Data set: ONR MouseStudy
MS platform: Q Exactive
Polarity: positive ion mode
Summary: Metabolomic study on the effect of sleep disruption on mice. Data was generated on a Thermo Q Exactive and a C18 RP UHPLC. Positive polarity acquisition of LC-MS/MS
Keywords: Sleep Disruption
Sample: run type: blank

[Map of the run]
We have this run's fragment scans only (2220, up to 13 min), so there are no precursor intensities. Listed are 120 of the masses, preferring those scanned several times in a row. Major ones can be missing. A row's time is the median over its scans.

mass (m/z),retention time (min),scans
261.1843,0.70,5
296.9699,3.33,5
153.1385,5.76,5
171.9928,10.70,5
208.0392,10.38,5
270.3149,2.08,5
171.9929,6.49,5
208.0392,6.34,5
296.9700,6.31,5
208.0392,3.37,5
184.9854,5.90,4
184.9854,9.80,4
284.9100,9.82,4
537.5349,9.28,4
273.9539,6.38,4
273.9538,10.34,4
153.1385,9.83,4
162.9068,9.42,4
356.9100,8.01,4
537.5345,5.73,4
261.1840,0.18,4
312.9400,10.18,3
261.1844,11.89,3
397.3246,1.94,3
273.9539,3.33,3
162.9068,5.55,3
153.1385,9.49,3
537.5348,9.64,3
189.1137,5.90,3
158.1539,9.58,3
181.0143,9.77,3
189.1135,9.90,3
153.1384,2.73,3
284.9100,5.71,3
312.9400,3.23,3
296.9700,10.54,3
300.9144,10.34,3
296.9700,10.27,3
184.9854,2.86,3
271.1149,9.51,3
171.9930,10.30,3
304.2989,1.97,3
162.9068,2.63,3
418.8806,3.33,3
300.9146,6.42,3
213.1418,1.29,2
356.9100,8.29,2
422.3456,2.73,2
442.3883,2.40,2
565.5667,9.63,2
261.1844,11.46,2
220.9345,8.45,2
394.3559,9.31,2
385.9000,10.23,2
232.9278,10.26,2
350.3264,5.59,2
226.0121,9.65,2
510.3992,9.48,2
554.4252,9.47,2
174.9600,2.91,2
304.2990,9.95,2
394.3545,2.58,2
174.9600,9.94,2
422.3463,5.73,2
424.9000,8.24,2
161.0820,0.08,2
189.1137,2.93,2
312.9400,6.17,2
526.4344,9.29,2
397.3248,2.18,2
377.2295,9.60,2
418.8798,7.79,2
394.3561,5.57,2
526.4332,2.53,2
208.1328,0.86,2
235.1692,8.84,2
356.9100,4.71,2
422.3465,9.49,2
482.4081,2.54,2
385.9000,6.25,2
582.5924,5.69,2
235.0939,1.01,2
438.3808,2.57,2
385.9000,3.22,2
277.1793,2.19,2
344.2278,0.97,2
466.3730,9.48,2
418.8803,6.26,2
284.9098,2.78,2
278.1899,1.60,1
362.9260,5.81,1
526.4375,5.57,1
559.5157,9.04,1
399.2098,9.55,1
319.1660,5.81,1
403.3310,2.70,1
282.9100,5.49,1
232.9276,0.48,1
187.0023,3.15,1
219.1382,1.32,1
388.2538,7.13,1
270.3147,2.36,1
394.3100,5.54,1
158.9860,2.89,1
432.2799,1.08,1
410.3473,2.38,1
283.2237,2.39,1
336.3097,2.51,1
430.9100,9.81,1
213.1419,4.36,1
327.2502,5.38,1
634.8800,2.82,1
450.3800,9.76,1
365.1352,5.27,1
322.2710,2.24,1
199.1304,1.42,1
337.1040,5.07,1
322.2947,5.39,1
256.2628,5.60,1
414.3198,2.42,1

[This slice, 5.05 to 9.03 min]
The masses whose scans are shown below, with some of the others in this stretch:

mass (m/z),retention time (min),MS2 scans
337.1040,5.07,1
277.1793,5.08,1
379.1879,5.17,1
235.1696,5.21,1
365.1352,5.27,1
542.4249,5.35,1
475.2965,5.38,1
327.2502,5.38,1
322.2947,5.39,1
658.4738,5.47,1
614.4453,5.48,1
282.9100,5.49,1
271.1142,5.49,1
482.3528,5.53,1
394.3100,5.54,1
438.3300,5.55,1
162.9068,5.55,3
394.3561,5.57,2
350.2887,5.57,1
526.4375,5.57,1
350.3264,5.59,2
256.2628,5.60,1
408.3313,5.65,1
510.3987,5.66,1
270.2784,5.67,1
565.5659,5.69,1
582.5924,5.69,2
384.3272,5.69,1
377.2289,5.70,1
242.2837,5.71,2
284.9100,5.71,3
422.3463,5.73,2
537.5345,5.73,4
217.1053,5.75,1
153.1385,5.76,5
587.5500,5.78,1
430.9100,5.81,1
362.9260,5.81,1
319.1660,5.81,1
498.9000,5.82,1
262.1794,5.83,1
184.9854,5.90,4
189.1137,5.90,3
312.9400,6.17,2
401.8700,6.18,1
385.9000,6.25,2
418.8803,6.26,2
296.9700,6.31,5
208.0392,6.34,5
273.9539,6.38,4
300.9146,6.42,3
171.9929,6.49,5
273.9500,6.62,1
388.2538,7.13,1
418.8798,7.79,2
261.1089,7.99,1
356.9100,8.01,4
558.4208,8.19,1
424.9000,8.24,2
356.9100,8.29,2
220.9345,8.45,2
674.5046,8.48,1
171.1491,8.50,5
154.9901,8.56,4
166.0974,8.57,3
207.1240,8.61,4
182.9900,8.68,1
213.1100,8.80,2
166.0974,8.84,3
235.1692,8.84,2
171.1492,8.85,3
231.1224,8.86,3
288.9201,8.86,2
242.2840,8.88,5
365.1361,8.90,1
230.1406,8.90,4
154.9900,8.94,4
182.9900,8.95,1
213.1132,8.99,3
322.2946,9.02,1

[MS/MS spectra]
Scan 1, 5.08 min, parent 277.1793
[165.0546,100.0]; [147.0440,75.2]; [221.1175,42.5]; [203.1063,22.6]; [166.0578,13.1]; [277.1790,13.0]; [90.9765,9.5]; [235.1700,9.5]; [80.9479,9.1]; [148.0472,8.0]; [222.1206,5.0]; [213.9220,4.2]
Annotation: Ion formula C17H25O3+; adduct and structure open. Class: Cinnamic acids and derivatives.
Peak assignments: 147.0440 = C9H7O2+ (loss of C8H18O); 165.0546 = C9H9O3+ (loss of C8H16); 203.1063 = C13H15O2+ (loss of C4H10O); 221.1175 = C13H17O3+ (loss of C4H8); 235.1700 = C15H23O2+ (loss of C2H2O); 277.1790 = C17H25O3+ precursor

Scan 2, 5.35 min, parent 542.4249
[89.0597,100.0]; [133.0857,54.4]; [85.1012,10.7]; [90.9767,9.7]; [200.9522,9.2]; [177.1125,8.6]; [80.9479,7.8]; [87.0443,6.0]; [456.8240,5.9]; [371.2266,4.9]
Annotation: Likely formula C27H56O9 ([M+NH4]+, ion C27H60NO9+). Class: Organooxygen compounds.
Structure candidates for C27H56O9 [M+NH4]+, most likely first: CCCCCCCCCCCOCCOCCOCCOCCOCCOCCOCCOCCO 18%; CCCCCCCCCC(C)OCCOCCOCCOCCOCCOCCOCCOCCO (in silico) 10%; CCCCCCCCC(CC)OCCOCCOCCOCCOCCOCCOCCOCCO (in silico) 4%; something else 68%
Peak assignments: 85.1012 = C6H13+; 87.0443 = C4H7O2+; 89.0597 = C4H9O2+; 133.0857 = C6H13O3+; 177.1125 = C8H17O4+; 371.2266 = C16H35O9+ (loss of C11H25N)

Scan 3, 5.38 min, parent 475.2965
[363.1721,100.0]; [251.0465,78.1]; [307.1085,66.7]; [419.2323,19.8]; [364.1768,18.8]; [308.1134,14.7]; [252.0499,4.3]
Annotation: Likely formula C28H43O4P ([M+H]+, ion C28H44O4P+). Class: Organic phosphoric acids and derivatives.
Peak assignments: 251.0465 = C12H12O4P+; 307.1085 = C16H20O4P+ (loss of C12H24); 363.1721 = C20H28O4P+ (loss of C8H16); 419.2323 = C24H36O4P+ (loss of C4H8)

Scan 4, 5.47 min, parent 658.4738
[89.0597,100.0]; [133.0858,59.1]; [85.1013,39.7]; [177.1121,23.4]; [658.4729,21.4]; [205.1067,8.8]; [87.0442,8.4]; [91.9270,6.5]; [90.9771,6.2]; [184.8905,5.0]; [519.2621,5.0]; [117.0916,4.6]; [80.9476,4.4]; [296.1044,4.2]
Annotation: Likely formula C32H64O12 ([M+NH4]+, ion C32H68NO12+). Class: Carboxylic acids and derivatives.
Structure candidates for C32H64O12 [M+NH4]+, most likely first: CCCCCCCCCCCC(=O)OCCOCCOCCOCCOCCOCCOCCOCCOCCOCCO 6%; CCCCCCCCCCOCCOCCOCCOCCOCCOCCOCCOCCOCCOCCOC(C)=O 5%; CCCCCCCCCCCCOCCOCCOCCOCCOCCOCCOCCOCCOCCOCC(=O)O 4%; CCCCCCCCCCCOCCOCCOCCOCCOCCOCCOCCOCCOCCOCCC(=O)O (in silico) 3%; something else 82%
Peak assignments: 85.1013 = C6H13+; 87.0442 = C4H7O2+; 89.0597 = C4H9O2+; 117.0916 = C6H13O2+; 133.0858 = C6H13O3+; 177.1121 = C8H17O4+; 205.1067 = C9H17O5+; 658.4729 = C32H68NO12+ precursor

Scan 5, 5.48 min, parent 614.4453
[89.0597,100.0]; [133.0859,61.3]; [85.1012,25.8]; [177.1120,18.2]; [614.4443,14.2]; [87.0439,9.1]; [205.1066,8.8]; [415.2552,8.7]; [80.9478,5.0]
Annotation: Likely formula C30H60O11 ([M+NH4]+, ion C30H64NO11+). Class: Carboxylic acids and derivatives.
Structure candidates for C30H60O11 [M+NH4]+, most likely first: CCCCCCCCCCCOCCOCCOCCOCCOCCOCCOCCOCCOCCC(=O)O (in silico) 11%; CCCCCCCCCCCC(=O)OCCOCCOCCOCCOCCOCCOCCOCCOCCO 6%; CCCCCCCCCCCOCCOCCOCCOCCOCCOCCOCCOCCOCC(=O)OC (in silico) 6%; something else 77%
Peak assignments: 85.1012 = C6H13+; 87.0439 = C4H7O2+; 89.0597 = C4H9O2+; 133.0859 = C6H13O3+; 177.1120 = C8H17O4+; 205.1066 = C9H17O5+; 415.2552 = C18H39O10+ (loss of C12H25NO); 614.4443 = C30H64NO11+ precursor

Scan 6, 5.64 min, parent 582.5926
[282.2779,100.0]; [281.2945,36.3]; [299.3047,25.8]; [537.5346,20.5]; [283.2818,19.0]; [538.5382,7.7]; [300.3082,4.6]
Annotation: Tentatively N-[2-(hexadecanoylamino)ethyl]octadecanamide, CCCCCCCCCCCCCCCCCC(=O)NCCNC(=O)CCCCCCCCCCCCCCC or a related isomer (C36H72N2O2, [M+NH4]+).
Structure candidates for C36H72N2O2 [M+NH4]+, most likely first: N-[2-(hexadecanoylamino)ethyl]octadecanamide, CCCCCCCCCCCCCCCCCC(=O)NCCNC(=O)CCCCCCCCCCCCCCC 42%; something else 58%
Peak assignments: 281.2945 = C18H37N2+; 282.2779 = C18H36NO+; 299.3047 = C18H39N2O+; 537.5346 = C34H69N2O2+ (loss of C2H7N)

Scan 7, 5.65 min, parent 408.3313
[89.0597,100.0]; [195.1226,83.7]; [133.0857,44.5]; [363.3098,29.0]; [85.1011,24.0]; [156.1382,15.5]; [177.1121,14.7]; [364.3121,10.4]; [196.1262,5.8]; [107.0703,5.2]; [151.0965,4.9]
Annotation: Tentatively 2-[2-[2-(2-dodecoxyethoxy)ethoxy]ethoxy]ethyl formate, CCCCCCCCCCCCOCCOCCOCCOCCOC=O or a related isomer (C21H42O6, [M+NH4]+). Class: Carboxylic acids and derivatives.
Structure candidates for C21H42O6 [M+NH4]+, most likely first: 2-[2-[2-(2-dodecoxyethoxy)ethoxy]ethoxy]ethyl formate, CCCCCCCCCCCCOCCOCCOCCOCCOC=O 34%; something else 66%
Peak assignments: 85.1011 = C6H13+; 107.0703 = C4H11O3+; 151.0965 = C6H15O4+; 156.1382 = C9H18NO+; 195.1226 = C8H19O5+; 363.3098 = C20H43O5+ (loss of CH3NO)

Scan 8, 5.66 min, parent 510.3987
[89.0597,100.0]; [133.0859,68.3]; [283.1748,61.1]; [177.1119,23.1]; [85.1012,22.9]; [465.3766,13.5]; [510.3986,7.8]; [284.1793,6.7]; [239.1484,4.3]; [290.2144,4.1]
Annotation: Likely formula C26H52O8 ([M+NH4]+, ion C26H56NO8+).
Peak assignments: 85.1012 = C6H13+; 89.0597 = C4H9O2+; 133.0859 = C6H13O3+; 177.1119 = C8H17O4+; 239.1484 = C10H23O6+; 283.1748 = C12H27O7+; 465.3766 = C25H53O7+ (loss of CH3NO); 510.3986 = C26H56NO8+ precursor

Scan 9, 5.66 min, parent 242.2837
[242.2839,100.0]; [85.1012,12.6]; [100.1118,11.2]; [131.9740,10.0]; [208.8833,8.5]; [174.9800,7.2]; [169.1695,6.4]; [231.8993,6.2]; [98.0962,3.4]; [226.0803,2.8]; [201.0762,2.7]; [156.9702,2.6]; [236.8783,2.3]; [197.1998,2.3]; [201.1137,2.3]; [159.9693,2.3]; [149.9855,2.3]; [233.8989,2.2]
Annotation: Ion formula probably C16H36N+.

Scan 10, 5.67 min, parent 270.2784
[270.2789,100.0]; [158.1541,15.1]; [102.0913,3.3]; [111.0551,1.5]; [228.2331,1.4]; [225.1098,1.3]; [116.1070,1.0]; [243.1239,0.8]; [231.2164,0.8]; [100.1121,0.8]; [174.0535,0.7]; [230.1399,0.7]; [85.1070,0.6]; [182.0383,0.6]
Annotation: Likely formula C17H35NO ([M+H]+, ion C17H36NO+).
Structure candidates for C17H35NO [M+H]+, most likely first: 7-methyl-N-octyloctanamide, CCCCCCCCNC(=O)CCCCCC(C)C 17%; N-octylnonanamide, CCCCCCCCNC(=O)CCCCCCCC 8%; Capsi-amide, CC(=O)NCCCCCCCCCCCCC(C)C 7%; N-dodecylpentanamide, CCCCCCCCCCCCNC(=O)CCCC 6%; N-(propan-2-yl)tetradecanamide, CCCCCCCCCCCCCC(=O)NC(C)C 4%; something else 58%
Peak assignments: 100.1121 = C6H14N+ (loss of C11H22O); 102.0913 = C5H12NO+ (loss of C12H24); 116.1070 = C6H14NO+ (loss of C11H22); 158.1541 = C9H20NO+ (loss of C8H16); 228.2331 = C14H30NO+ (loss of C3H6); 270.2789 = C17H36NO+ precursor

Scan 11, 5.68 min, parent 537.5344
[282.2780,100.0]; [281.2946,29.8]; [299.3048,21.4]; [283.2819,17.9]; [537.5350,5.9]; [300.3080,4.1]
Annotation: Tentatively N-[2-(hexadecanoylamino)ethyl]hexadecanamide, CCCCCCCCCCCCCCCC(=O)NCCNC(=O)CCCCCCCCCCCCCCC or a related isomer (C34H68N2O2, [M+H]+). Class: Fatty Acyls.
Structure candidates for C34H68N2O2 [M+H]+, most likely first: N-[2-(hexadecanoylamino)ethyl]hexadecanamide, CCCCCCCCCCCCCCCC(=O)NCCNC(=O)CCCCCCCCCCCCCCC 40%; something else 60%
Peak assignments: 281.2946 = C18H37N2+; 282.2780 = C18H36NO+; 299.3048 = C18H39N2O+; 537.5350 = C34H69N2O2+ precursor

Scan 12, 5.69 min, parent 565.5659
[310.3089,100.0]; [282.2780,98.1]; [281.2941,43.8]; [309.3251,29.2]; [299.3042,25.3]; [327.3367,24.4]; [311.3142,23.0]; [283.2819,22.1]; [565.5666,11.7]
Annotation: Comes out with scan 6, and the two masses fit one molecule, C36H72N2O2, as [M+NH4]+ there and [M+H]+ here. Tentatively N-[2-(hexadecanoylamino)ethyl]octadecanamide, CCCCCCCCCCCCCCCCCC(=O)NCCNC(=O)CCCCCCCCCCCCCCC or a related isomer (C36H72N2O2, [M+H]+). Class: Fatty Acyls.
Structure candidates for C36H72N2O2 [M+H]+, most likely first: N-[2-(hexadecanoylamino)ethyl]octadecanamide, CCCCCCCCCCCCCCCCCC(=O)NCCNC(=O)CCCCCCCCCCCCCCC 43%; something else 57%
Peak assignments: 281.2941 = C18H37N2+; 282.2780 = C18H36NO+; 299.3042 = C18H39N2O+; 309.3251 = C20H41N2+; 310.3089 = C20H40NO+; 327.3367 = C20H43N2O+; 565.5666 = C36H73N2O2+ precursor

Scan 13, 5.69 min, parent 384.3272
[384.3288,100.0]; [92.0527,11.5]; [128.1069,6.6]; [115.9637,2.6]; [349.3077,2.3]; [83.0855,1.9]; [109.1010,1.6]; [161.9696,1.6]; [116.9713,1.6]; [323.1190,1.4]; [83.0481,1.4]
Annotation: Formula: undetermined. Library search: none.

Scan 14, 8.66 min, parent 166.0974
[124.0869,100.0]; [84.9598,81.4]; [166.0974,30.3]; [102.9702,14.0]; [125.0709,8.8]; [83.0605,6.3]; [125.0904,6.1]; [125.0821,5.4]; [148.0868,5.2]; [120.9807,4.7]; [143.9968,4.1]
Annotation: Ion formula probably C8H12N3O+.
Peak assignments: 83.0605 = C4H7N2+ (loss of C4H5NO); 124.0869 = C6H10N3+ (loss of C2H2O); 125.0709 = C6H9N2O+ (loss of C2H3N); 148.0868 = C8H10N3+ (loss of H2O); 166.0974 = C8H12N3O+ precursor

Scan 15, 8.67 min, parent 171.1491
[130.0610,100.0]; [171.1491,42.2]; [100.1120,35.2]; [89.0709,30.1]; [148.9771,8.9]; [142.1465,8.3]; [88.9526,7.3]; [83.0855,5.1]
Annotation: Likely formula C9H18N2O ([M+H]+, ion C9H19N2O+).

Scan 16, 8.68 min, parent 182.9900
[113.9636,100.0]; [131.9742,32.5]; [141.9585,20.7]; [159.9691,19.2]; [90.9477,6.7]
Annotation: Reads as inorganic or metal-containing ion.

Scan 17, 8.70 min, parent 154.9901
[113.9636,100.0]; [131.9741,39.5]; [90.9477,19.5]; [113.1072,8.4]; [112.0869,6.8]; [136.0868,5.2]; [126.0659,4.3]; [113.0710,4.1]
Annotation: Likely iron adduct ion: FeC4H7N2O+.

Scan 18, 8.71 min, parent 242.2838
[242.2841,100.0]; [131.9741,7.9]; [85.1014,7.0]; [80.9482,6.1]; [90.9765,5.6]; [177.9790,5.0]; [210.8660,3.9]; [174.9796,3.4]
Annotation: Ion formula C16H36N+; adduct and structure open.

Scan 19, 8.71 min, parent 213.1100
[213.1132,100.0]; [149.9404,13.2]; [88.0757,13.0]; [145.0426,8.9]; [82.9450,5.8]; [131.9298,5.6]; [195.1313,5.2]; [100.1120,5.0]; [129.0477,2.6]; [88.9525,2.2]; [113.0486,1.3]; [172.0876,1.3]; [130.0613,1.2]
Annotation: Reads as inorganic or metal-containing ion. This scan alone may not settle the call.

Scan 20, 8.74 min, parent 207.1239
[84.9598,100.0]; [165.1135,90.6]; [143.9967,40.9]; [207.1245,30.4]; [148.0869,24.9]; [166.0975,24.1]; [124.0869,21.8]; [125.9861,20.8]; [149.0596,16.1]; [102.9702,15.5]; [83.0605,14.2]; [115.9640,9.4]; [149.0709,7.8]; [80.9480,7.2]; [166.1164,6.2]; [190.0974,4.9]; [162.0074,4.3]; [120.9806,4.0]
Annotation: Ion formula C10H15N4O+; adduct and structure open.

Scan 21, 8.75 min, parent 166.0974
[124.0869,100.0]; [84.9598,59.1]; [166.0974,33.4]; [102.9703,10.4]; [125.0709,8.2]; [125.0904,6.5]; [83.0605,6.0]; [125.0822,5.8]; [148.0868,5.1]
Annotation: Likely formula C8H11N3O ([M+H]+, ion C8H12N3O+).
Structure candidates for C8H11N3O [M+H]+, most likely first: N-(2,4-diaminophenyl)acetamide, CC(=O)Nc1ccc(N)cc1N 5%; CC(=O)Nc1cnc(C)nc1C (in silico) 5%; N-(2,5-dimethylpyrimidin-4-yl)acetamide, CC(=O)Nc1nc(C)ncc1C (in silico) 3%; something else 87%
Peak assignments: 83.0605 = C4H7N2+ (loss of C4H5NO); 124.0869 = C6H10N3+ (loss of C2H2O); 125.0709 = C6H9N2O+ (loss of C2H3N); 148.0868 = C8H10N3+ (loss of H2O); 166.0974 = C8H12N3O+ precursor

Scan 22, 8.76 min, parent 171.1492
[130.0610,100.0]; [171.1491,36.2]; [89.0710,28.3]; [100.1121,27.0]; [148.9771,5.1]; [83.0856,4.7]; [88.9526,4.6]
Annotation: Likely formula C9H18N2O ([M+H]+, ion C9H19N2O+). Some main peaks are unassigned, so the spectrum may be mixed.

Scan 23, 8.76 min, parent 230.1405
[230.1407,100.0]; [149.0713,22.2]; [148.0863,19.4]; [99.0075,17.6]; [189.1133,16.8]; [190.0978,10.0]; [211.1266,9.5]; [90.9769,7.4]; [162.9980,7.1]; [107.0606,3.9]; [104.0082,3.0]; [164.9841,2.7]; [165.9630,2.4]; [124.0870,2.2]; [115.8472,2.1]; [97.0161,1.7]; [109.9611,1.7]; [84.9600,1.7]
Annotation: Ion formula probably C12H16N5+. This scan alone may not settle the call.

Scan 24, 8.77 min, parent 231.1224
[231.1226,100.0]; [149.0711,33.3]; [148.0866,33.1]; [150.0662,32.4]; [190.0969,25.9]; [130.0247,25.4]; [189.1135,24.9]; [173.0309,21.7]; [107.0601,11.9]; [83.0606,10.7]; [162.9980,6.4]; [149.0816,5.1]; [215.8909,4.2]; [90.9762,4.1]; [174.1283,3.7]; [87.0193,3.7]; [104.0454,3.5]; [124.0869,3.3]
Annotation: Ion formula probably C12H15N4O+. This scan alone may not settle the call.
Peak assignments: 83.0606 = C4H7N2+ (loss of C8H8N2O); 107.0601 = C6H7N2+ (loss of C6H8N2O); 124.0869 = C6H10N3+ (loss of C6H5NO); 148.0866 = C8H10N3+ (loss of C4H5NO); 149.0711 = C8H9N2O+ (loss of C4H6N2); 149.0816 = C7H9N4+ (loss of C5H6O); 150.0662 = C7H8N3O+ (loss of C5H7N); 189.1135 = C10H13N4+ (loss of C2H2O); 190.0969 = C10H12N3O+ (loss of C2H3N); 231.1226 = C12H15N4O+ precursor

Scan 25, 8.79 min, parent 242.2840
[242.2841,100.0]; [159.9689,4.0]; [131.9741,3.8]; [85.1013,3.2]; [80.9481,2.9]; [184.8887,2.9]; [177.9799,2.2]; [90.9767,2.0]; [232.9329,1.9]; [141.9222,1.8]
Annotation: Ion formula C16H36N+; adduct and structure open.

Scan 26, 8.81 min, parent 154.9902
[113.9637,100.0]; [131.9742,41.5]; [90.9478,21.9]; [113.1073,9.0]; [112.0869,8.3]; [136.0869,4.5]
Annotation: Likely iron adduct ion: FeC4H7N2O+.

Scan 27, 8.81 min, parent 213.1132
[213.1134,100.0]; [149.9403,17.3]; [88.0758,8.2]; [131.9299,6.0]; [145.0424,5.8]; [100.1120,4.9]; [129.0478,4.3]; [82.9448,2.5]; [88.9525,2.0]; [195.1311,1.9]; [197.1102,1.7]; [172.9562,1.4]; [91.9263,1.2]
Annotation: Ion formula probably C12H13N4+. This ion alone may not settle the call.

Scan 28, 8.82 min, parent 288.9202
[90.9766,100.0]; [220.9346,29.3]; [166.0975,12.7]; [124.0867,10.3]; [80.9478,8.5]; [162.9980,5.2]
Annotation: Reads as inorganic or metal-containing ion.

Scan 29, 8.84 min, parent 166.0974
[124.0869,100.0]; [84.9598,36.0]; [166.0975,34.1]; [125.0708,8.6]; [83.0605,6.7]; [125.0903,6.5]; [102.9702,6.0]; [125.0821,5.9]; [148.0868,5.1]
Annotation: Likely formula C8H11N3O ([M+H]+, ion C8H12N3O+).
Structure candidates for C8H11N3O [M+H]+, most likely first: N-(2,4-diaminophenyl)acetamide, CC(=O)Nc1ccc(N)cc1N 5%; CC(=O)Nc1cnc(C)nc1C (in silico) 5%; N-(2,5-dimethylpyrimidin-4-yl)acetamide, CC(=O)Nc1nc(C)ncc1C (in silico) 3%; something else 87%
Peak assignments: 83.0605 = C4H7N2+ (loss of C4H5NO); 124.0869 = C6H10N3+ (loss of C2H2O); 125.0708 = C6H9N2O+ (loss of C2H3N); 148.0868 = C8H10N3+ (loss of H2O); 166.0975 = C8H12N3O+ precursor

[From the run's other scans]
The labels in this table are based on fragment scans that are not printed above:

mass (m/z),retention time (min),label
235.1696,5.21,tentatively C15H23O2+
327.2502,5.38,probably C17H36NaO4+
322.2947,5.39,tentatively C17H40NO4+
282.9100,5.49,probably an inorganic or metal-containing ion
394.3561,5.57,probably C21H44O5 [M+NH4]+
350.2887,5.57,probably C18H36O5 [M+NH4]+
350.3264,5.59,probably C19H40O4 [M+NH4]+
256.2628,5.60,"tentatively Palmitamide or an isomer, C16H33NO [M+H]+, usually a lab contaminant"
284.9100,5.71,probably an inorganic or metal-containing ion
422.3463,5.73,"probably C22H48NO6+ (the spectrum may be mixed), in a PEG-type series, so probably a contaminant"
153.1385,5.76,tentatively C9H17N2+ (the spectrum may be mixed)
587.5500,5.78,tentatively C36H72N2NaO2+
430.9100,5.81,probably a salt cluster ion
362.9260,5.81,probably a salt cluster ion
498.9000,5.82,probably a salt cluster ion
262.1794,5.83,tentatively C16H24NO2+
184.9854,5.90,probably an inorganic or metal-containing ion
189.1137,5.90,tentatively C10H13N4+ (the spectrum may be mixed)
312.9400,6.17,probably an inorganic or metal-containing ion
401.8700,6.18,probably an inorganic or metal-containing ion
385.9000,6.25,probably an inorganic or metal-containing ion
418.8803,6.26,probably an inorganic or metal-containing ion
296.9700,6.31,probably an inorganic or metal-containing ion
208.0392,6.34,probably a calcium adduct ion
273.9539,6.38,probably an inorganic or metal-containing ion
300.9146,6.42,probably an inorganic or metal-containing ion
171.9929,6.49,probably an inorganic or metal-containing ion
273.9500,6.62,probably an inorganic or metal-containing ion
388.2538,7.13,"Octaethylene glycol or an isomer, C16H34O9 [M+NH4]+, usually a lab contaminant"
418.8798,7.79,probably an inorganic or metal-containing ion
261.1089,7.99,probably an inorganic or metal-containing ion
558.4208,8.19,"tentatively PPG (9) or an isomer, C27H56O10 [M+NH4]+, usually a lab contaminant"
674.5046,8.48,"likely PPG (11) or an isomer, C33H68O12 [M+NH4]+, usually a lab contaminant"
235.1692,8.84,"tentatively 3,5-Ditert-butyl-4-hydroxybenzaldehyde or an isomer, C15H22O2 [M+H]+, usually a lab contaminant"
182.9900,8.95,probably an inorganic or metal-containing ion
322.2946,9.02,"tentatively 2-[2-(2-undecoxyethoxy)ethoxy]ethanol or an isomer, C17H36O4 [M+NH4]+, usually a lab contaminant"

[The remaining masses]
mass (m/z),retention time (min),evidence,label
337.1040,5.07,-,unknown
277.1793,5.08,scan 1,C17H25O3+
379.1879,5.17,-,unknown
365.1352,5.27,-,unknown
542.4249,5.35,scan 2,probably C27H56O9 [M+NH4]+
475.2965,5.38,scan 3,probably C28H43O4P [M+H]+
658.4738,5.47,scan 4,probably C32H64O12 [M+NH4]+
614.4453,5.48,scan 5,probably C30H60O11 [M+NH4]+
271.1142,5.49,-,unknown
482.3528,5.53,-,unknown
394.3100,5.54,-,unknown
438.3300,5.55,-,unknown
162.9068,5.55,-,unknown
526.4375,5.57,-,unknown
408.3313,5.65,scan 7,"tentatively 2-[2-[2-(2-dodecoxyethoxy)ethoxy]ethoxy]ethyl formate or an isomer, C21H42O6 [M+NH4]+, usually a lab contaminant"
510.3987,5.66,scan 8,"probably C26H52O8 [M+NH4]+, in a PEG-type series, so probably a contaminant"
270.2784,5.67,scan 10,probably C17H35NO [M+H]+
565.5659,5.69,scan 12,"tentatively N-[2-(hexadecanoylamino)ethyl]octadecanamide or an isomer, C36H72N2O2 [M+H]+, usually a lab contaminant"
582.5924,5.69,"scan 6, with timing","probably [M+NH4]+ of the molecule that gives 565.5659 (tentatively N-[2-(hexadecanoylamino)ethyl]octadecanamide or an isomer), usually a lab contaminant"
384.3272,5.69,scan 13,unknown
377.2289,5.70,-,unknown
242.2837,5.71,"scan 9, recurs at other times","tentatively C16H36N+ (perhaps background, or a peak's tail)"
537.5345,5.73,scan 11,"tentatively N-[2-(hexadecanoylamino)ethyl]hexadecanamide or an isomer, C34H68N2O2 [M+H]+, usually a lab contaminant"
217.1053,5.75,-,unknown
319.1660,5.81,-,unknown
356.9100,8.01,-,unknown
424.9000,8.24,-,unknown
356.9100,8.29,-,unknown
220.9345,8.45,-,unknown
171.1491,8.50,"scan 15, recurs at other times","probably C9H18N2O [M+H]+ (perhaps background, or a peak's tail)"
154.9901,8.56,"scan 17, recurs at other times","probably an iron adduct ion (perhaps background, or a peak's tail)"
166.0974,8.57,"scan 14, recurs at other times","tentatively C8H12N3O+ (perhaps background, or a peak's tail)"
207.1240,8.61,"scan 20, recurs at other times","probably C10H15N4O+ (perhaps background, or a peak's tail)"
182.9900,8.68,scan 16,probably an inorganic or metal-containing ion
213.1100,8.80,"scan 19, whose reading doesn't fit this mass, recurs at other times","unknown (perhaps background, or a peak's tail)"
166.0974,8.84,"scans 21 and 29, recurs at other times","probably C8H11N3O [M+H]+ (perhaps background, or a peak's tail)"
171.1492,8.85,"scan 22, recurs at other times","probably C9H18N2O [M+H]+ (the spectrum may be mixed) (perhaps background, or a peak's tail)"
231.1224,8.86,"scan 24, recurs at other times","tentatively C12H15N4O+ (perhaps background, or a peak's tail)"
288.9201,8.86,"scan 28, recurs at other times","probably an inorganic or metal-containing ion (perhaps background, or a peak's tail)"
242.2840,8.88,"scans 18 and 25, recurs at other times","probably C16H36N+ (perhaps background, or a peak's tail)"
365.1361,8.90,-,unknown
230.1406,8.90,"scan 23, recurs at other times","tentatively C12H16N5+ (perhaps background, or a peak's tail)"
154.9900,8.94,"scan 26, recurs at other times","probably an iron adduct ion (perhaps background, or a peak's tail)"
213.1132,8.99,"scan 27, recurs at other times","tentatively C12H13N4+ (perhaps background, or a peak's tail)"

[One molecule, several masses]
- At 5.69 min, 2 masses probably come from one molecule, tentatively N-[2-(hexadecanoylamino)ethyl]octadecanamide or an isomer (C36H72N2O2), usually a lab contaminant: 565.5659 [M+H]+ and 582.5924 [M+NH4]+.